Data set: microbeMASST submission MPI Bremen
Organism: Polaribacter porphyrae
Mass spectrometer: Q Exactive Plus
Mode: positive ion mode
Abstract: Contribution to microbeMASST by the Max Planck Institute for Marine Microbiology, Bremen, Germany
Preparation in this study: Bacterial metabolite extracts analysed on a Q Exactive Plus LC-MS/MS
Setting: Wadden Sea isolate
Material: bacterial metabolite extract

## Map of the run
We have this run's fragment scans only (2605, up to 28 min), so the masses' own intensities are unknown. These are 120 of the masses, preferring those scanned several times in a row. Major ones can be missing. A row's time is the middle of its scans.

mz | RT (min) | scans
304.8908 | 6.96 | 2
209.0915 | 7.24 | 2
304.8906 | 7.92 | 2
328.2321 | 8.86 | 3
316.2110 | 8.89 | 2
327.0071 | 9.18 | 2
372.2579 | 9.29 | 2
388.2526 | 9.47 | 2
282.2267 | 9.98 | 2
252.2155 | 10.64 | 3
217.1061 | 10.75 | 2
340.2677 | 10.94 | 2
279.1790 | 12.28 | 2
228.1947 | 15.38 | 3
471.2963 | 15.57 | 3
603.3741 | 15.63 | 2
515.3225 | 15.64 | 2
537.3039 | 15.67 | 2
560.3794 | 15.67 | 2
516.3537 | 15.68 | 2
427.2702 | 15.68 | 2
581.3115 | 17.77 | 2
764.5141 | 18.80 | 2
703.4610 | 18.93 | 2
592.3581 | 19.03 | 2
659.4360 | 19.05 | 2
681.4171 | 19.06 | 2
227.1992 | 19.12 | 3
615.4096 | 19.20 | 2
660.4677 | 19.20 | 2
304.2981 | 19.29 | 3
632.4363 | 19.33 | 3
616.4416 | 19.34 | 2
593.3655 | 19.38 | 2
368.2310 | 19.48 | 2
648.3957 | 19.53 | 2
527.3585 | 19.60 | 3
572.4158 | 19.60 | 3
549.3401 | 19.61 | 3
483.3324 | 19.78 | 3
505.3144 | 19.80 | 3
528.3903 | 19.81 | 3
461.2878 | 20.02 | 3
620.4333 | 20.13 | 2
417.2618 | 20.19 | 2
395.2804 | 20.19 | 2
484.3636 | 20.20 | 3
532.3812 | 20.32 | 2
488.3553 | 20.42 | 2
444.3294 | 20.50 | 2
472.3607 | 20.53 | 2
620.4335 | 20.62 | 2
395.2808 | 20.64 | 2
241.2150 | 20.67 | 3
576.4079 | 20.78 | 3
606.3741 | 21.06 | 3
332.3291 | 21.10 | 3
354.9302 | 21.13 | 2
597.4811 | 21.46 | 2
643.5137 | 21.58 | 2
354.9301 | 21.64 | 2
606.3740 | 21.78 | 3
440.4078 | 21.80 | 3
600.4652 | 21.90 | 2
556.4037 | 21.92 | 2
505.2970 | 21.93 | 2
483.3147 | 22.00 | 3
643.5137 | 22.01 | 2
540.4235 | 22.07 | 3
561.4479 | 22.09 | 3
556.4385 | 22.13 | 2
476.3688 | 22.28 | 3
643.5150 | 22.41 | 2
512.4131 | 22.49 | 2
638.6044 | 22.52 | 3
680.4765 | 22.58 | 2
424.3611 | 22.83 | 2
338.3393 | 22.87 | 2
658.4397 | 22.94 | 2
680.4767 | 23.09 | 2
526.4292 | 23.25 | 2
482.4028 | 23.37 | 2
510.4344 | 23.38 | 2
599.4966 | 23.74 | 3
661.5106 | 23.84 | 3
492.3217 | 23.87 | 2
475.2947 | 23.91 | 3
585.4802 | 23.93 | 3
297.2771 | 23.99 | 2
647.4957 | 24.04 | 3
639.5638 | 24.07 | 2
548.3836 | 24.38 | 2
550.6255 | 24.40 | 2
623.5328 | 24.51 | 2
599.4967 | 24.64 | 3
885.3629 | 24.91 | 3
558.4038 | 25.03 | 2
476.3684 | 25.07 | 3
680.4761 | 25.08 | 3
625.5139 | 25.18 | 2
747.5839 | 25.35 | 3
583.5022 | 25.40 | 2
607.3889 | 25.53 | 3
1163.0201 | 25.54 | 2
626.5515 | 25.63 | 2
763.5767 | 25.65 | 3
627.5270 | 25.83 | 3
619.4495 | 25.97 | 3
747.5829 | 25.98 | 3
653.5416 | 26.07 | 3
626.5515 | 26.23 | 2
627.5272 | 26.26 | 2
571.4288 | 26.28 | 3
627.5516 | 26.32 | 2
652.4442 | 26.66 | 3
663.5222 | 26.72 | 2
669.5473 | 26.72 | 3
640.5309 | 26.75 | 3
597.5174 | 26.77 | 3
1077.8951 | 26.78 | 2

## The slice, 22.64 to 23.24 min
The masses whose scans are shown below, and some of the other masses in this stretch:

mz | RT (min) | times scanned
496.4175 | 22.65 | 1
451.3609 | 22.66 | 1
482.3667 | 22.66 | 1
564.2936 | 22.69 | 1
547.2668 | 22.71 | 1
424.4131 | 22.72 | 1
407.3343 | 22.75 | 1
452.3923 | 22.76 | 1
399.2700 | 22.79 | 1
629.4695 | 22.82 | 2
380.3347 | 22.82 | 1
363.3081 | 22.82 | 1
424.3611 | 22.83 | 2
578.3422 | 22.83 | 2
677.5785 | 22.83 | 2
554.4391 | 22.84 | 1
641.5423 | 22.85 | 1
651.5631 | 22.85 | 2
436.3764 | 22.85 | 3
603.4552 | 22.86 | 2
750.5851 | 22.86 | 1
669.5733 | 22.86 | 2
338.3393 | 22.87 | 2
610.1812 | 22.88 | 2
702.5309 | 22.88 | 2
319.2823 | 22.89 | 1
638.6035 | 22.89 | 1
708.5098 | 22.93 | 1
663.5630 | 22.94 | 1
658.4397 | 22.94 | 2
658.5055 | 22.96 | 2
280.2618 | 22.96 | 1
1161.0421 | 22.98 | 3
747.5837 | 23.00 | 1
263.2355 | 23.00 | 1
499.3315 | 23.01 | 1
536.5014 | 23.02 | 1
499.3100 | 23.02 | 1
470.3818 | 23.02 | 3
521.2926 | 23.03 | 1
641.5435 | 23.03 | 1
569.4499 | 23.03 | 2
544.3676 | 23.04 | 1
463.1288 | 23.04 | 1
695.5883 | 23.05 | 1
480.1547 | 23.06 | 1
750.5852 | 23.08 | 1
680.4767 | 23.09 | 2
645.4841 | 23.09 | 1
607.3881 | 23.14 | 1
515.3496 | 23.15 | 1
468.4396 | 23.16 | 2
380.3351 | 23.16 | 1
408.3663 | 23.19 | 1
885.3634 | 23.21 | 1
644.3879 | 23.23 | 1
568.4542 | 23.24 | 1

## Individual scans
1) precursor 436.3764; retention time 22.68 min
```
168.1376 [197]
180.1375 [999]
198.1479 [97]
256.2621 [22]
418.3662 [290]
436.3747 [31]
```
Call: Probably Cer 27:3;O2, C27H49NO3, as [M+H]+.
Fragment ions:
  436.3747 precursor
  418.3662 C27H48NO2+ loss of H2O
  198.1479 C11H20NO2+
  180.1375 C11H18NO+
  168.1376 C10H18NO+

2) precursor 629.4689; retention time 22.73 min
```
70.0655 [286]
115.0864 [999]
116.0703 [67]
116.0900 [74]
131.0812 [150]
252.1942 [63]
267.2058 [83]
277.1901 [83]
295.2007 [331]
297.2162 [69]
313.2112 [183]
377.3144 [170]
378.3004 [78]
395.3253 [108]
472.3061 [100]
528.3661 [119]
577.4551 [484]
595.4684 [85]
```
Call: Tentative composition C34H65N2O8+.
Fragment ions:
  528.3661 C29H52O8+•
  395.3253 C23H43N2O3+
  378.3004 C23H40NO3+
  377.3144 C23H41N2O2+
  313.2112 C16H29N2O4+
  297.2162 C16H29N2O3+
  295.2007 C16H27N2O3+
  277.1901 C16H25N2O2+
  267.2058 C15H27N2O2+
  131.0812 C5H11N2O2+
  116.0703 C5H10NO2+
  115.0864 C5H11N2O+
  70.0655 C4H8N+

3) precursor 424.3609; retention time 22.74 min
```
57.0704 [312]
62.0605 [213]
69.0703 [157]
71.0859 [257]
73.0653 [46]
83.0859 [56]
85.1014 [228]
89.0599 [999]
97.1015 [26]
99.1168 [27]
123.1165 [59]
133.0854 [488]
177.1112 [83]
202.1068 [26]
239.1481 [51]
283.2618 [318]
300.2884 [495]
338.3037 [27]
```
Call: The ion is C22H50NO6+.
Fragment ions:
  239.1481 C10H23O6+
  123.1165 C9H15+
  85.1014 C6H13+
  83.0859 C6H11+
  73.0653 C4H9O+
  71.0859 C5H11+
  69.0703 C5H9+
  57.0704 C4H9+

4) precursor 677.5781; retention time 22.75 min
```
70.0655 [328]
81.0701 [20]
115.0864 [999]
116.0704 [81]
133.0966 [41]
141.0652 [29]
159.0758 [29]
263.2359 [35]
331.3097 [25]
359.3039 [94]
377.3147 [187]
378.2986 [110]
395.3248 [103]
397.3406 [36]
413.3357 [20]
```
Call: Ion C41H77N2O5+, likely [M+H]+ of C41H76N2O5; structure open.
Candidates for C41H76N2O5 [M+H]+, with the chance of each:
  CCCCCCCCC=CCCCCCCCC(=O)OC(C=CCCCCCCCC)CCCCCCC(=O)NC(CCCN)C(=O)O (0.06)
  CCCCCCCCC=CCCCCCCCC(=O)OC(CCCCCC=CCCCCCCCC)CC(=O)NC(CCCN)C(=O)O (in silico) (0.05)
  other (0.89)
Fragment ions:
  395.3248 C23H43N2O3+
  378.2986 C23H40NO3+
  377.3147 C23H41N2O2+
  359.3039 C23H39N2O+
  133.0966 C5H13N2O2+
  116.0704 C5H10NO2+
  115.0864 C5H11N2O+
  70.0655 C4H8N+

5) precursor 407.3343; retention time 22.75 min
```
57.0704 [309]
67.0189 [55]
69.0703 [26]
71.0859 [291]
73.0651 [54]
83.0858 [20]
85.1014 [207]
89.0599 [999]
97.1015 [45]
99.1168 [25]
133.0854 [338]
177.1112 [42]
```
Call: Laureth-5, C22H46O6, [M+H]+, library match (level 2). SMILES CCCCCCCCCCCCOCCOCCOCCOCCOCCO Chain, branch and double-bond positions are not determined.
Fragment ions:
  99.1168 C7H15+
  97.1015 C7H13+
  85.1014 C6H13+
  83.0858 C6H11+
  73.0651 C4H9O+
  71.0859 C5H11+
  69.0703 C5H9+
  57.0704 C4H9+

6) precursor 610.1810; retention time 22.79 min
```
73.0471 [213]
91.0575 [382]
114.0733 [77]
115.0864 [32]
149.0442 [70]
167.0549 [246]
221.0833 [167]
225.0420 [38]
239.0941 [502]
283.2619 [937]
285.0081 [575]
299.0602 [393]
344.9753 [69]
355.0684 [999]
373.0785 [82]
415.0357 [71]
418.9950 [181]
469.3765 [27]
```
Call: Reads as siloxane background ion.

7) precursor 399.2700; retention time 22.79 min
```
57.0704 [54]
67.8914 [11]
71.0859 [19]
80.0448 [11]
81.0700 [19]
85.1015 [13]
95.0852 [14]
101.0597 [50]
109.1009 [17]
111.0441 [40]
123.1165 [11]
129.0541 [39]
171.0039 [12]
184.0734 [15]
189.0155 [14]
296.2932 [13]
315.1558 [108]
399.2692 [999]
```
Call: By mass alone: 129.0541 C6H9O3+, 123.1165 C9H15+, 111.0441 C6H7O2+, 109.1009 C8H13+, 101.0597 C5H9O2+, 95.0852 C7H11+, 85.1015 C6H13+, 81.0700 C6H9+, 71.0859 C5H11+.

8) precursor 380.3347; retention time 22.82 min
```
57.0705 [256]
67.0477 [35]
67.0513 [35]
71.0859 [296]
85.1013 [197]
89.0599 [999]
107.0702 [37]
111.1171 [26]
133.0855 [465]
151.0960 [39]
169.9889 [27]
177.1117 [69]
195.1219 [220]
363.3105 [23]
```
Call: Likely 3,6,9,12-Tetraoxatetracosan-1-ol, CCCCCCCCCCCCOCCOCCOCCOCCO or a close isomer (C20H42O5, [M+NH4]+). Class: Organooxygen compounds.
Fragment ions:
  195.1219 C8H19O5+
  85.1013 C6H13+
  71.0859 C5H11+
  57.0705 C4H9+

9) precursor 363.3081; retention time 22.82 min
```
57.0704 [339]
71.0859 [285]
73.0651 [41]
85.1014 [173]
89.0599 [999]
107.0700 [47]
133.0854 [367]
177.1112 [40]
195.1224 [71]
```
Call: Elutes with scan 8, and the two masses fit one molecule, C20H42O5, as [M+NH4]+ there and [M+H]+ here. [M+H]+ of 3,6,9,12-Tetraoxatetracosan-1-ol (C20H42O5); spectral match. C(COCCOCCCCCCCCCCCC)OCCOCCO Chain isomers are possible.
Fragment ions:
  195.1224 C8H19O5+
  107.0700 C4H11O3+
  85.1014 C6H13+
  73.0651 C4H9O+
  71.0859 C5H11+
  57.0704 C4H9+

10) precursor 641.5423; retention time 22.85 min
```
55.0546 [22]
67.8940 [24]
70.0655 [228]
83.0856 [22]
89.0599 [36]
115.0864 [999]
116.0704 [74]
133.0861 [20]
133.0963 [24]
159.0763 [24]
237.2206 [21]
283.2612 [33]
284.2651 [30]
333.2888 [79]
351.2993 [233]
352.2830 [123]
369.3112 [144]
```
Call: Ion C37H73N2O6+, likely [M+H]+ of C37H72N2O6; structure open.
Candidates for C37H72N2O6 [M+H]+, with the chance of each:
  CCCCCCCCCCCCCC(O)CC(=O)OC(CCCCCCCCCCCCC)CC(=O)NC(CCCN)C(=O)O (in silico) (0.12)
  CC(C)CCCCCCCCCCC(O)CC(=O)OC(CCCCCCCCCCC(C)C)CC(=O)NC(CCCN)C(=O)O (in silico) (0.05)
  other (0.83)
Fragment ions:
  369.3112 C21H41N2O3+
  352.2830 C21H38NO3+
  351.2993 C21H39N2O2+
  333.2888 C21H37N2O+
  116.0704 C5H10NO2+
  115.0864 C5H11N2O+
  70.0655 C4H8N+

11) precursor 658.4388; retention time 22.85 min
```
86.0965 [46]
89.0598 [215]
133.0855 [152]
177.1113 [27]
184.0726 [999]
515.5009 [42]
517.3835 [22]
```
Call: Tentative composition C35H65NO8P+.
Fragment ions:
  184.0726 C5H15NO4P+
  86.0965 C5H12N+

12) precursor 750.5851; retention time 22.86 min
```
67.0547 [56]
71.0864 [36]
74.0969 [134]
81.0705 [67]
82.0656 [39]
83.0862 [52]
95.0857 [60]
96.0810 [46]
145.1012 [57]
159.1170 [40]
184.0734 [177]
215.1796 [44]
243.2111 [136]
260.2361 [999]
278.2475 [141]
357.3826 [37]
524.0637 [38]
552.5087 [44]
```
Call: The ion is C44H80NO8+. Class: Sphingolipids.
Fragment ions:
  278.2475 C18H32NO+
  260.2361 C18H30N+
  243.2111 C18H27+
  215.1796 C16H23+
  145.1012 C11H13+
  96.0810 C6H10N+
  95.0857 C7H11+
  83.0862 C6H11+
  81.0705 C6H9+
  74.0969 C4H12N+
  67.0547 C5H7+

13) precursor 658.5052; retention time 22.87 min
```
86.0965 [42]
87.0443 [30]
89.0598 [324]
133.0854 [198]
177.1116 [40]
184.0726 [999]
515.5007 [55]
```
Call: By mass alone: 133.0854 C6H13O3+, 89.0598 C4H9O2+. Possible markers: 133.0854 (polyethylene glycol unit), 89.0598 (polyethylene glycol unit).

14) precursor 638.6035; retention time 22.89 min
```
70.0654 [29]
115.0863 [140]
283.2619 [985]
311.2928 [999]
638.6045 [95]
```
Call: The ion is C40H80NO4+.
Fragment ions:
  638.6045 precursor
  311.2928 C20H39O2+
  283.2619 C18H35O2+

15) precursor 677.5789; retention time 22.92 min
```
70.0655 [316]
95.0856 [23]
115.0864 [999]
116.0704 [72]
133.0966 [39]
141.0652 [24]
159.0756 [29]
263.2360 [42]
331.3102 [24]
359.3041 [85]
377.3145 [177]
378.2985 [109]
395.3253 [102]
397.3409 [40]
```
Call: Ion C41H77N2O5+, likely [M+H]+ of C41H76N2O5; structure open. Class: Carboxylic acids and derivatives.
Candidates for C41H76N2O5 [M+H]+, with the chance of each:
  CCCCCCCCC=CCCCCCCCC(=O)OC(C=CCCCCCCCC)CCCCCCC(=O)NC(CCCN)C(=O)O (0.06)
  CCCCCCCCC=CCCCCCCCC(=O)OC(CCCCCC=CCCCCCCCC)CC(=O)NC(CCCN)C(=O)O (in silico) (0.05)
  other (0.89)
Fragment ions:
  395.3253 C23H43N2O3+
  378.2985 C23H40NO3+
  377.3145 C23H41N2O2+
  359.3041 C23H39N2O+
  263.2360 C18H31O+
  116.0704 C5H10NO2+
  115.0864 C5H11N2O+
  70.0655 C4H8N+

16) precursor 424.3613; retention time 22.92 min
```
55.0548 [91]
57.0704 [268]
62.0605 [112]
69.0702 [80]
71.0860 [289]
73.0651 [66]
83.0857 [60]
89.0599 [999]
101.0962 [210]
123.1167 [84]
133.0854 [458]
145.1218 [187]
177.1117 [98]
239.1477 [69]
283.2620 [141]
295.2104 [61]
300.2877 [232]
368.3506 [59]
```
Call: Comes out with scan 5, and together they fit one molecule, C22H46O6, as [M+H]+ there and [M+NH4]+ here. [M+NH4]+ of C22H46O6; a weak lead is Laureth-5, CCCCCCCCCCCCOCCOCCOCCOCCOCCO or something close to it.
Candidates for C22H46O6 [M+NH4]+, with the chance of each:
  Laureth-5, CCCCCCCCCCCCOCCOCCOCCOCCOCCO (0.34)
  CCCCCC(C)CCCCCOCCOCCOCCOCCOCCO (0.05)
  CCCCCCCC(CCCC)OCCOCCOCCOCCOCCO (0.04)
  CCCCC(C)CCCCCCOCCOCCOCCOCCOCCO (0.03)
  CCCCC(CC)CCCCCOCCOCCOCCOCCOCCO (0.03)
  other (0.51)
Fragment ions:
  295.2104 C14H31O6+
  239.1477 C10H23O6+
  145.1218 C8H17O2+
  123.1167 C9H15+
  101.0962 C6H13O+
  83.0857 C6H11+
  73.0651 C4H9O+
  71.0860 C5H11+
  69.0702 C5H9+
  57.0704 C4H9+
  55.0548 C4H7+

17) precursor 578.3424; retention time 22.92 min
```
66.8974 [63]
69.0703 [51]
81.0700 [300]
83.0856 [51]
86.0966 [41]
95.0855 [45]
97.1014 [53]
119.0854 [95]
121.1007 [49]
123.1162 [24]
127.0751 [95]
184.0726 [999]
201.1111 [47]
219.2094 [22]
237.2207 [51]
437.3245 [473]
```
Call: The ion is C28H53NO9P+.
Fragment ions:
  437.3245 C26H45O5+
  237.2207 C16H29O+
  201.1111 C10H17O4+
  184.0726 C5H15NO4P+
  127.0751 C7H11O2+
  121.1007 C9H13+
  119.0854 C9H11+
  97.1014 C7H13+
  95.0855 C7H11+
  86.0966 C5H12N+
  83.0856 C6H11+
  81.0700 C6H9+
  69.0703 C5H9+

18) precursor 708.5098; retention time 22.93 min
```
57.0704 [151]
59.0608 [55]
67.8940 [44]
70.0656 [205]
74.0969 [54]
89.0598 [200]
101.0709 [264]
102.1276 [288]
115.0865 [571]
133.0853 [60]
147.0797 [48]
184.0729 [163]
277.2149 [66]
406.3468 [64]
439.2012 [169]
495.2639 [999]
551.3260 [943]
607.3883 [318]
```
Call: By mass alone: 133.0853 C6H13O3+, 115.0865 C5H11N2O+, 102.1276 C6H16N+, 101.0709 C4H9N2O+, 89.0598 C4H9O2+, 59.0608 C2H7N2+. Possible markers: 89.0598 (polyethylene glycol unit).

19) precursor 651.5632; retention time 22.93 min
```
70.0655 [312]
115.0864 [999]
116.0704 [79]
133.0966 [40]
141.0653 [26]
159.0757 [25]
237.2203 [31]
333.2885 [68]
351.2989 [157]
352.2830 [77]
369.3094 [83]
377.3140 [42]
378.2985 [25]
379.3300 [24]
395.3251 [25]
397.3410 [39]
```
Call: Ion C39H75N2O5+, likely [M+H]+ of C39H74N2O5; structure open.
Candidates for C39H74N2O5 [M+H]+, with the chance of each:
  CCCCCCCCC=CCCCCCCCC(=O)OC(CCCCCCCCCCCCC)CC(=O)NC(CCCN)C(=O)O (in silico) (0.09)
  CCCCCCCCC=CCCCCCCCC(=O)OC(CCCCCCCC)CCCCCCC(=O)NC(CCCN)C(=O)O (0.07)
  other (0.84)
Fragment ions:
  369.3094 C21H41N2O3+
  352.2830 C21H38NO3+
  351.2989 C21H39N2O2+
  333.2885 C21H37N2O+
  133.0966 C5H13N2O2+
  116.0704 C5H10NO2+
  115.0864 C5H11N2O+
  70.0655 C4H8N+

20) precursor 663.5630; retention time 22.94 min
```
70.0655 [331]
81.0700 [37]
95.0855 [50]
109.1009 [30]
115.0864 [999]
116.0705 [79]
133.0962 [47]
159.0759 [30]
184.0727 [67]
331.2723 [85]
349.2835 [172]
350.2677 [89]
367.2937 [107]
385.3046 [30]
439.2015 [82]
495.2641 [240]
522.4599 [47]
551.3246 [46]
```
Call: [M+H]+ of C40H74N2O5; a weak lead is CCCCCCC=CC(CCCCCCC(=O)NC(CCCN)C(=O)O)OC(=O)CCCCCCCC=CCCCCCCCCC or something close to it.
Candidates for C40H74N2O5 [M+H]+, with the chance of each:
  CCCCCCC=CC(CCCCCCC(=O)NC(CCCN)C(=O)O)OC(=O)CCCCCCCC=CCCCCCCCCC (0.41)
  CCCC=CCC=CCCCCCCCC(=O)OC(CCCCCCCCCC)CCCCCCCC(=O)NC(CCCN)C(=O)O (0.03)
  CCCCCCC=CCC=CCCCCCCCCCC(=O)OC(CCCCCC)CCCCCCC(=O)NC(CCCN)C(=O)O (0.03)
  other (0.53)
Fragment ions:
  367.2937 C21H39N2O3+
  350.2677 C21H36NO3+
  349.2835 C21H37N2O2+
  133.0962 C5H13N2O2+
  116.0705 C5H10NO2+
  115.0864 C5H11N2O+
  95.0855 C7H11+
  70.0655 C4H8N+

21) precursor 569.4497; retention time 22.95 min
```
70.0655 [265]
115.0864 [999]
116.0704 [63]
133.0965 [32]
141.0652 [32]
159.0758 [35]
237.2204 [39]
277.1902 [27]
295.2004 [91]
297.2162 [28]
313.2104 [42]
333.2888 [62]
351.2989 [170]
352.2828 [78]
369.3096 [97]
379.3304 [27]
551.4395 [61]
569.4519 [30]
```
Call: Ion C32H61N2O6+, likely [M+H]+ of C32H60N2O6; structure open. Class: Carboxylic acids and derivatives.
Fragment ions:
  569.4519 precursor
  551.4395 C32H59N2O5+ loss of H2O
  369.3096 C21H41N2O3+
  352.2828 C21H38NO3+
  351.2989 C21H39N2O2+
  333.2888 C21H37N2O+
  295.2004 C16H27N2O3+
  116.0704 C5H10NO2+
  115.0864 C5H11N2O+
  70.0655 C4H8N+

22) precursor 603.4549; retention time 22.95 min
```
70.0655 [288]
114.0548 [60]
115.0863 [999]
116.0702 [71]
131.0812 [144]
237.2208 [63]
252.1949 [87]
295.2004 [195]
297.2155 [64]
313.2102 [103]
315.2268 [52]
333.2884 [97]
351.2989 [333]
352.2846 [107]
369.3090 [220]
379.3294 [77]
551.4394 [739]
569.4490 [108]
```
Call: By mass alone: 131.0812 C5H11N2O2+, 116.0702 C5H10NO2+, 115.0863 C5H11N2O+, 114.0548 C5H8NO2+, 70.0655 C4H8N+. Possible markers: 70.0655 (proline immonium).

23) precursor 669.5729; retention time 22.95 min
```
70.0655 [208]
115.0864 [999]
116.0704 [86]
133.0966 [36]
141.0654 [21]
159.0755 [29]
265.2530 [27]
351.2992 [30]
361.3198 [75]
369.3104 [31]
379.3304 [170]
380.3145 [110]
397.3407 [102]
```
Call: Ion C39H77N2O6+, likely [M+H]+ of C39H76N2O6; structure open.
Candidates for C39H76N2O6 [M+H]+, with the chance of each:
  CCCCCCCCCCCCCCCC(CC(=O)NC(CCCN)C(=O)O)OC(=O)CC(O)CCCCCCCCCCCCC (in silico) (0.06)
  CC(C)CCCCCCCCCCCC(O)CC(=O)OC(CCCCCCCCCCCC(C)C)CC(=O)NC(CCCN)C(=O)O (in silico) (0.04)
  other (0.90)
Fragment ions:
  397.3407 C23H45N2O3+
  380.3145 C23H42NO3+
  379.3304 C23H43N2O2+
  361.3198 C23H41N2O+
  116.0704 C5H10NO2+
  115.0864 C5H11N2O+
  70.0655 C4H8N+

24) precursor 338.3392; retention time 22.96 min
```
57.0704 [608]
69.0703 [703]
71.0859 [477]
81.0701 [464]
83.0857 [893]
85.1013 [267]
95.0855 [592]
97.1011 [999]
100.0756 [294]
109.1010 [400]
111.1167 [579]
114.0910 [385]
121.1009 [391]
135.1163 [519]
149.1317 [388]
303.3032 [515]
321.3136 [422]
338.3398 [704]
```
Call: Ion C22H44NO+, likely [M+H]+ of C22H43NO; structure open.
Fragment ions:
  338.3398 precursor
  321.3136 C22H41O+ loss of NH3
  303.3032 C22H39+ loss of H2O + NH3
  149.1317 C11H17+
  135.1163 C10H15+
  121.1009 C9H13+
  114.0910 C6H12NO+
  111.1167 C8H15+
  109.1010 C8H13+
  100.0756 C5H10NO+
  97.1011 C7H13+
  95.0855 C7H11+
  85.1013 C6H13+
  83.0857 C6H11+
  81.0701 C6H9+
  71.0859 C5H11+
  69.0703 C5H9+
  57.0704 C4H9+

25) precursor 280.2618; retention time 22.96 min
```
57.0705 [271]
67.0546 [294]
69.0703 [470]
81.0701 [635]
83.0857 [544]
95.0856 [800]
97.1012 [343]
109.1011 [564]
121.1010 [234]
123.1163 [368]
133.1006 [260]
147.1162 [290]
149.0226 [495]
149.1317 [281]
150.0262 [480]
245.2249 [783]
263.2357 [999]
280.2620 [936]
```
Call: A weak lead: FA 18:2 amide, C18H33NO, [M+H]+.
Fragment ions:
  280.2620 precursor
  263.2357 C18H31O+ loss of NH3
  149.1317 C11H17+
  147.1162 C11H15+
  133.1006 C10H13+
  123.1163 C9H15+
  121.1010 C9H13+
  109.1011 C8H13+
  97.1012 C7H13+
  95.0856 C7H11+
  83.0857 C6H11+
  81.0701 C6H9+
  69.0703 C5H9+
  67.0546 C5H7+
  57.0705 C4H9+

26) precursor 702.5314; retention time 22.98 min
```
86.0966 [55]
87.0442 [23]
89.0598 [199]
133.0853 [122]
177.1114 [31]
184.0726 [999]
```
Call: By mass alone: 133.0853 C6H13O3+, 89.0598 C4H9O2+, 86.0966 C5H12N+. Possible markers: 89.0598 (polyethylene glycol unit).

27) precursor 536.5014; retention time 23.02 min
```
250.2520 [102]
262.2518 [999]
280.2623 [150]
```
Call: Ion C34H66NO3+, likely [M+H]+ of C34H65NO3; structure open. Class: Sphingolipids.
Fragment ions:
  280.2623 C18H34NO+
  262.2518 C18H32N+
  250.2520 C17H32N+

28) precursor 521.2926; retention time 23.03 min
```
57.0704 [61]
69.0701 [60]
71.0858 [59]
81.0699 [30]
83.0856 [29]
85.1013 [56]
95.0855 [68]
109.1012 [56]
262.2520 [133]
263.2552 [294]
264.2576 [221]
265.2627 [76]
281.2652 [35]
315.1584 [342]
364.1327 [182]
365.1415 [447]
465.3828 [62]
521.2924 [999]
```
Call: By mass alone: 109.1012 C8H13+, 95.0855 C7H11+, 85.1013 C6H13+, 83.0856 C6H11+, 81.0699 C6H9+, 71.0858 C5H11+, 69.0701 C5H9+.

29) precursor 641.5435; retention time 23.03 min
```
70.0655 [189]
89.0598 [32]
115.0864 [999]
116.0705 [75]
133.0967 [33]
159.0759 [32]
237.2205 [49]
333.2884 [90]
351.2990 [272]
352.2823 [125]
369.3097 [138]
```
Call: Ion C37H73N2O6+, likely [M+H]+ of C37H72N2O6; structure open.
Candidates for C37H72N2O6 [M+H]+, with the chance of each:
  CCCCCCCCCCCCCC(O)CC(=O)OC(CCCCCCCCCCCCC)CC(=O)NC(CCCN)C(=O)O (in silico) (0.12)
  CC(C)CCCCCCCCCCC(O)CC(=O)OC(CCCCCCCCCCC(C)C)CC(=O)NC(CCCN)C(=O)O (in silico) (0.05)
  other (0.83)
Fragment ions:
  369.3097 C21H41N2O3+
  351.2990 C21H39N2O2+
  333.2884 C21H37N2O+
  237.2205 C16H29O+
  116.0705 C5H10NO2+
  115.0864 C5H11N2O+
  70.0655 C4H8N+

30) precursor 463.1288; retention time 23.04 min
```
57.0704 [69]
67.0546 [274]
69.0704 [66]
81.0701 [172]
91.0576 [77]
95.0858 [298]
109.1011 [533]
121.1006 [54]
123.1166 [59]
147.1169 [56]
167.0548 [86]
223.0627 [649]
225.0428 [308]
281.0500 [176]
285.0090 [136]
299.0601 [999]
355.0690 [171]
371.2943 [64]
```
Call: By mass alone: 147.1169 C11H15+, 123.1166 C9H15+, 121.1006 C9H13+, 109.1011 C8H13+, 95.0858 C7H11+, 81.0701 C6H9+. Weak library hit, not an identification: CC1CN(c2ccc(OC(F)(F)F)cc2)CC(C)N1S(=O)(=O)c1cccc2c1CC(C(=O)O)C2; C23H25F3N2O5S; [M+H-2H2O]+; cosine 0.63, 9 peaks.

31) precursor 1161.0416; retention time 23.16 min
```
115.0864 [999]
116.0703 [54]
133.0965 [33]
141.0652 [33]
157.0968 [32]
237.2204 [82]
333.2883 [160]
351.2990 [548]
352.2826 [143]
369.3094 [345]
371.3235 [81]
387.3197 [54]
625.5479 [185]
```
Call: By mass alone: 116.0703 C5H10NO2+, 115.0864 C5H11N2O+.

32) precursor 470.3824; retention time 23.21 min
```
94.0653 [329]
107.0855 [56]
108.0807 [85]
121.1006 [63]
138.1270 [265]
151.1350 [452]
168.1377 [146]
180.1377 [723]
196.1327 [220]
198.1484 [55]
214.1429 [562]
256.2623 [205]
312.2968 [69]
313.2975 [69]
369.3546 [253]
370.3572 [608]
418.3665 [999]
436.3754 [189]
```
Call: Tentative composition C27H52NO5+.
Fragment ions:
  256.2623 C16H34NO+
  214.1429 C11H20NO3+
  198.1484 C11H20NO2+
  196.1327 C11H18NO2+
  180.1377 C11H18NO+
  168.1377 C10H18NO+
  138.1270 C9H16N+
  121.1006 C9H13+
  108.0807 C7H10N+
  107.0855 C8H11+
  94.0653 C6H8N+

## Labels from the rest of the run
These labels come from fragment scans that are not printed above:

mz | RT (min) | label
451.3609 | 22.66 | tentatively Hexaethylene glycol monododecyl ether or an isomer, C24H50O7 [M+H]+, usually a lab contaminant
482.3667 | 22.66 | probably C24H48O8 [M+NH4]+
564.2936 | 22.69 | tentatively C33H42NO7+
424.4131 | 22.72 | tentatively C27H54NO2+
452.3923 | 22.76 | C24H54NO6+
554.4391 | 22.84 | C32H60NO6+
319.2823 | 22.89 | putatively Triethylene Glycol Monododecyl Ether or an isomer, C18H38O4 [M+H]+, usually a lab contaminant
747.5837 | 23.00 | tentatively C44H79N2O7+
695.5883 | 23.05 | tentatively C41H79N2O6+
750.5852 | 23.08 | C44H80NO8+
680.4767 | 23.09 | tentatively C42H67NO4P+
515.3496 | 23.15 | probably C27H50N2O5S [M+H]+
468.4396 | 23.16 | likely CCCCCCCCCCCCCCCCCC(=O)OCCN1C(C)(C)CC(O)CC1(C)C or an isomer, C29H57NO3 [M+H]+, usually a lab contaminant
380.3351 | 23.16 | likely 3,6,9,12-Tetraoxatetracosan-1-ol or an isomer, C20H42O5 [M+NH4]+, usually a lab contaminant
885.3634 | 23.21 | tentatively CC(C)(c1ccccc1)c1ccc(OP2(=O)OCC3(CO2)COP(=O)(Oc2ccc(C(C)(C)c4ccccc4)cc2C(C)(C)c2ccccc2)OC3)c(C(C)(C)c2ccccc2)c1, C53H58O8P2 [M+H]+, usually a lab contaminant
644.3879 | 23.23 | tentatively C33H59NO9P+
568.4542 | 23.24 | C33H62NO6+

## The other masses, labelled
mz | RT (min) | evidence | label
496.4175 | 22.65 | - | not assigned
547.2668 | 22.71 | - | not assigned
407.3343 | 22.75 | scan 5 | putatively Laureth-5 or an isomer, C22H46O6 [M+H]+, usually a lab contaminant
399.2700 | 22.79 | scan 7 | not assigned
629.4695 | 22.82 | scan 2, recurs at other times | tentatively C34H65N2O8+ (perhaps background, or a peak's tail)
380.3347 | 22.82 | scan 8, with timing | probably [M+NH4]+ of the molecule that gives 363.3081 (putatively 3,6,9,12-Tetraoxatetracosan-1-ol or an isomer), usually a lab contaminant
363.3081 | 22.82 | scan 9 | putatively 3,6,9,12-Tetraoxatetracosan-1-ol or an isomer, C20H42O5 [M+H]+, usually a lab contaminant
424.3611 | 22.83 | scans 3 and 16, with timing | probably [M+NH4]+ of the molecule that gives 407.3343 (putatively Laureth-5 or an isomer), usually a lab contaminant
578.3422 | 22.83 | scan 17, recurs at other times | C28H53NO9P+ (perhaps background, or a peak's tail)
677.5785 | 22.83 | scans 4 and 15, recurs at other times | probably C41H76N2O5 [M+H]+ (perhaps background, or a peak's tail)
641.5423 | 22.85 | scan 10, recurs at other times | probably C37H72N2O6 [M+H]+ (perhaps background, or a peak's tail)
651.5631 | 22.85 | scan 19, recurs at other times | probably C39H74N2O5 [M+H]+ (perhaps background, or a peak's tail)
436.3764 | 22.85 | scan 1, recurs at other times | likely Cer 27:3;O2, C27H49NO3 [M+H]+ (perhaps background, or a peak's tail)
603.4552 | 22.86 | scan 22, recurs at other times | not assigned (perhaps background, or a peak's tail)
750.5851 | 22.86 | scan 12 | C44H80NO8+
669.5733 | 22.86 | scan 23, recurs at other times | probably C39H76N2O6 [M+H]+ (perhaps background, or a peak's tail)
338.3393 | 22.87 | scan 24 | probably C22H43NO [M+H]+
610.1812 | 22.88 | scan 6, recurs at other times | probably a siloxane background ion (perhaps background, or a peak's tail)
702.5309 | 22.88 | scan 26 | not assigned
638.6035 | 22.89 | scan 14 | C40H80NO4+
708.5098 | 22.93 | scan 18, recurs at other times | not assigned (perhaps background, or a peak's tail)
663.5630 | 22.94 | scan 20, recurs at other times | tentatively CCCCCCC=CC(CCCCCCC(=O)NC(CCCN)C(=O)O)OC(=O)CCCCCCCC=CCCCCCCCCC or an isomer, C40H74N2O5 [M+H]+ (perhaps background, or a peak's tail)
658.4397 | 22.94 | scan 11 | tentatively C35H65NO8P+
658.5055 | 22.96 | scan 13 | not assigned
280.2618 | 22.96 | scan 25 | tentatively FA 18:2 amide, C18H33NO [M+H]+
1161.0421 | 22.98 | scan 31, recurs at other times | not assigned (perhaps background, or a peak's tail)
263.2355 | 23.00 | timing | probably [M+H-NH3]+ of the molecule that gives 280.2618 (tentatively FA 18:2 amide)
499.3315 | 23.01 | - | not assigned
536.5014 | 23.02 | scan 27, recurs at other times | probably C34H65NO3 [M+H]+ (perhaps background, or a peak's tail)
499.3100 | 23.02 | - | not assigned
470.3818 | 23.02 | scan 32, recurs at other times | tentatively C27H52NO5+ (perhaps background, or a peak's tail)
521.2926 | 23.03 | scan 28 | not assigned
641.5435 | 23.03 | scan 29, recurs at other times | probably C37H72N2O6 [M+H]+ (perhaps background, or a peak's tail)
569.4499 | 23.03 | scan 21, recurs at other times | probably C32H60N2O6 [M+H]+ (perhaps background, or a peak's tail)
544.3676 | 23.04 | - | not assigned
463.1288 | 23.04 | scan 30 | not assigned
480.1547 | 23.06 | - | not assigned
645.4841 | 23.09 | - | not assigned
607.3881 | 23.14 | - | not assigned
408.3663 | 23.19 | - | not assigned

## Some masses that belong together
- At 22.75 min, 2 masses probably come from one molecule, putatively Laureth-5 or an isomer (C22H46O6), usually a lab contaminant: 407.3343 [M+H]+ and 424.3611 [M+NH4]+.
- At 22.82 min, 2 masses probably come from one molecule, putatively 3,6,9,12-Tetraoxatetracosan-1-ol or an isomer (C20H42O5), usually a lab contaminant: 363.3081 [M+H]+ and 380.3347 [M+NH4]+.
- At 22.96 min, 2 masses probably come from one molecule, tentatively FA 18:2 amide (C18H33NO): 280.2618 [M+H]+ and 263.2355 [M+H-NH3]+.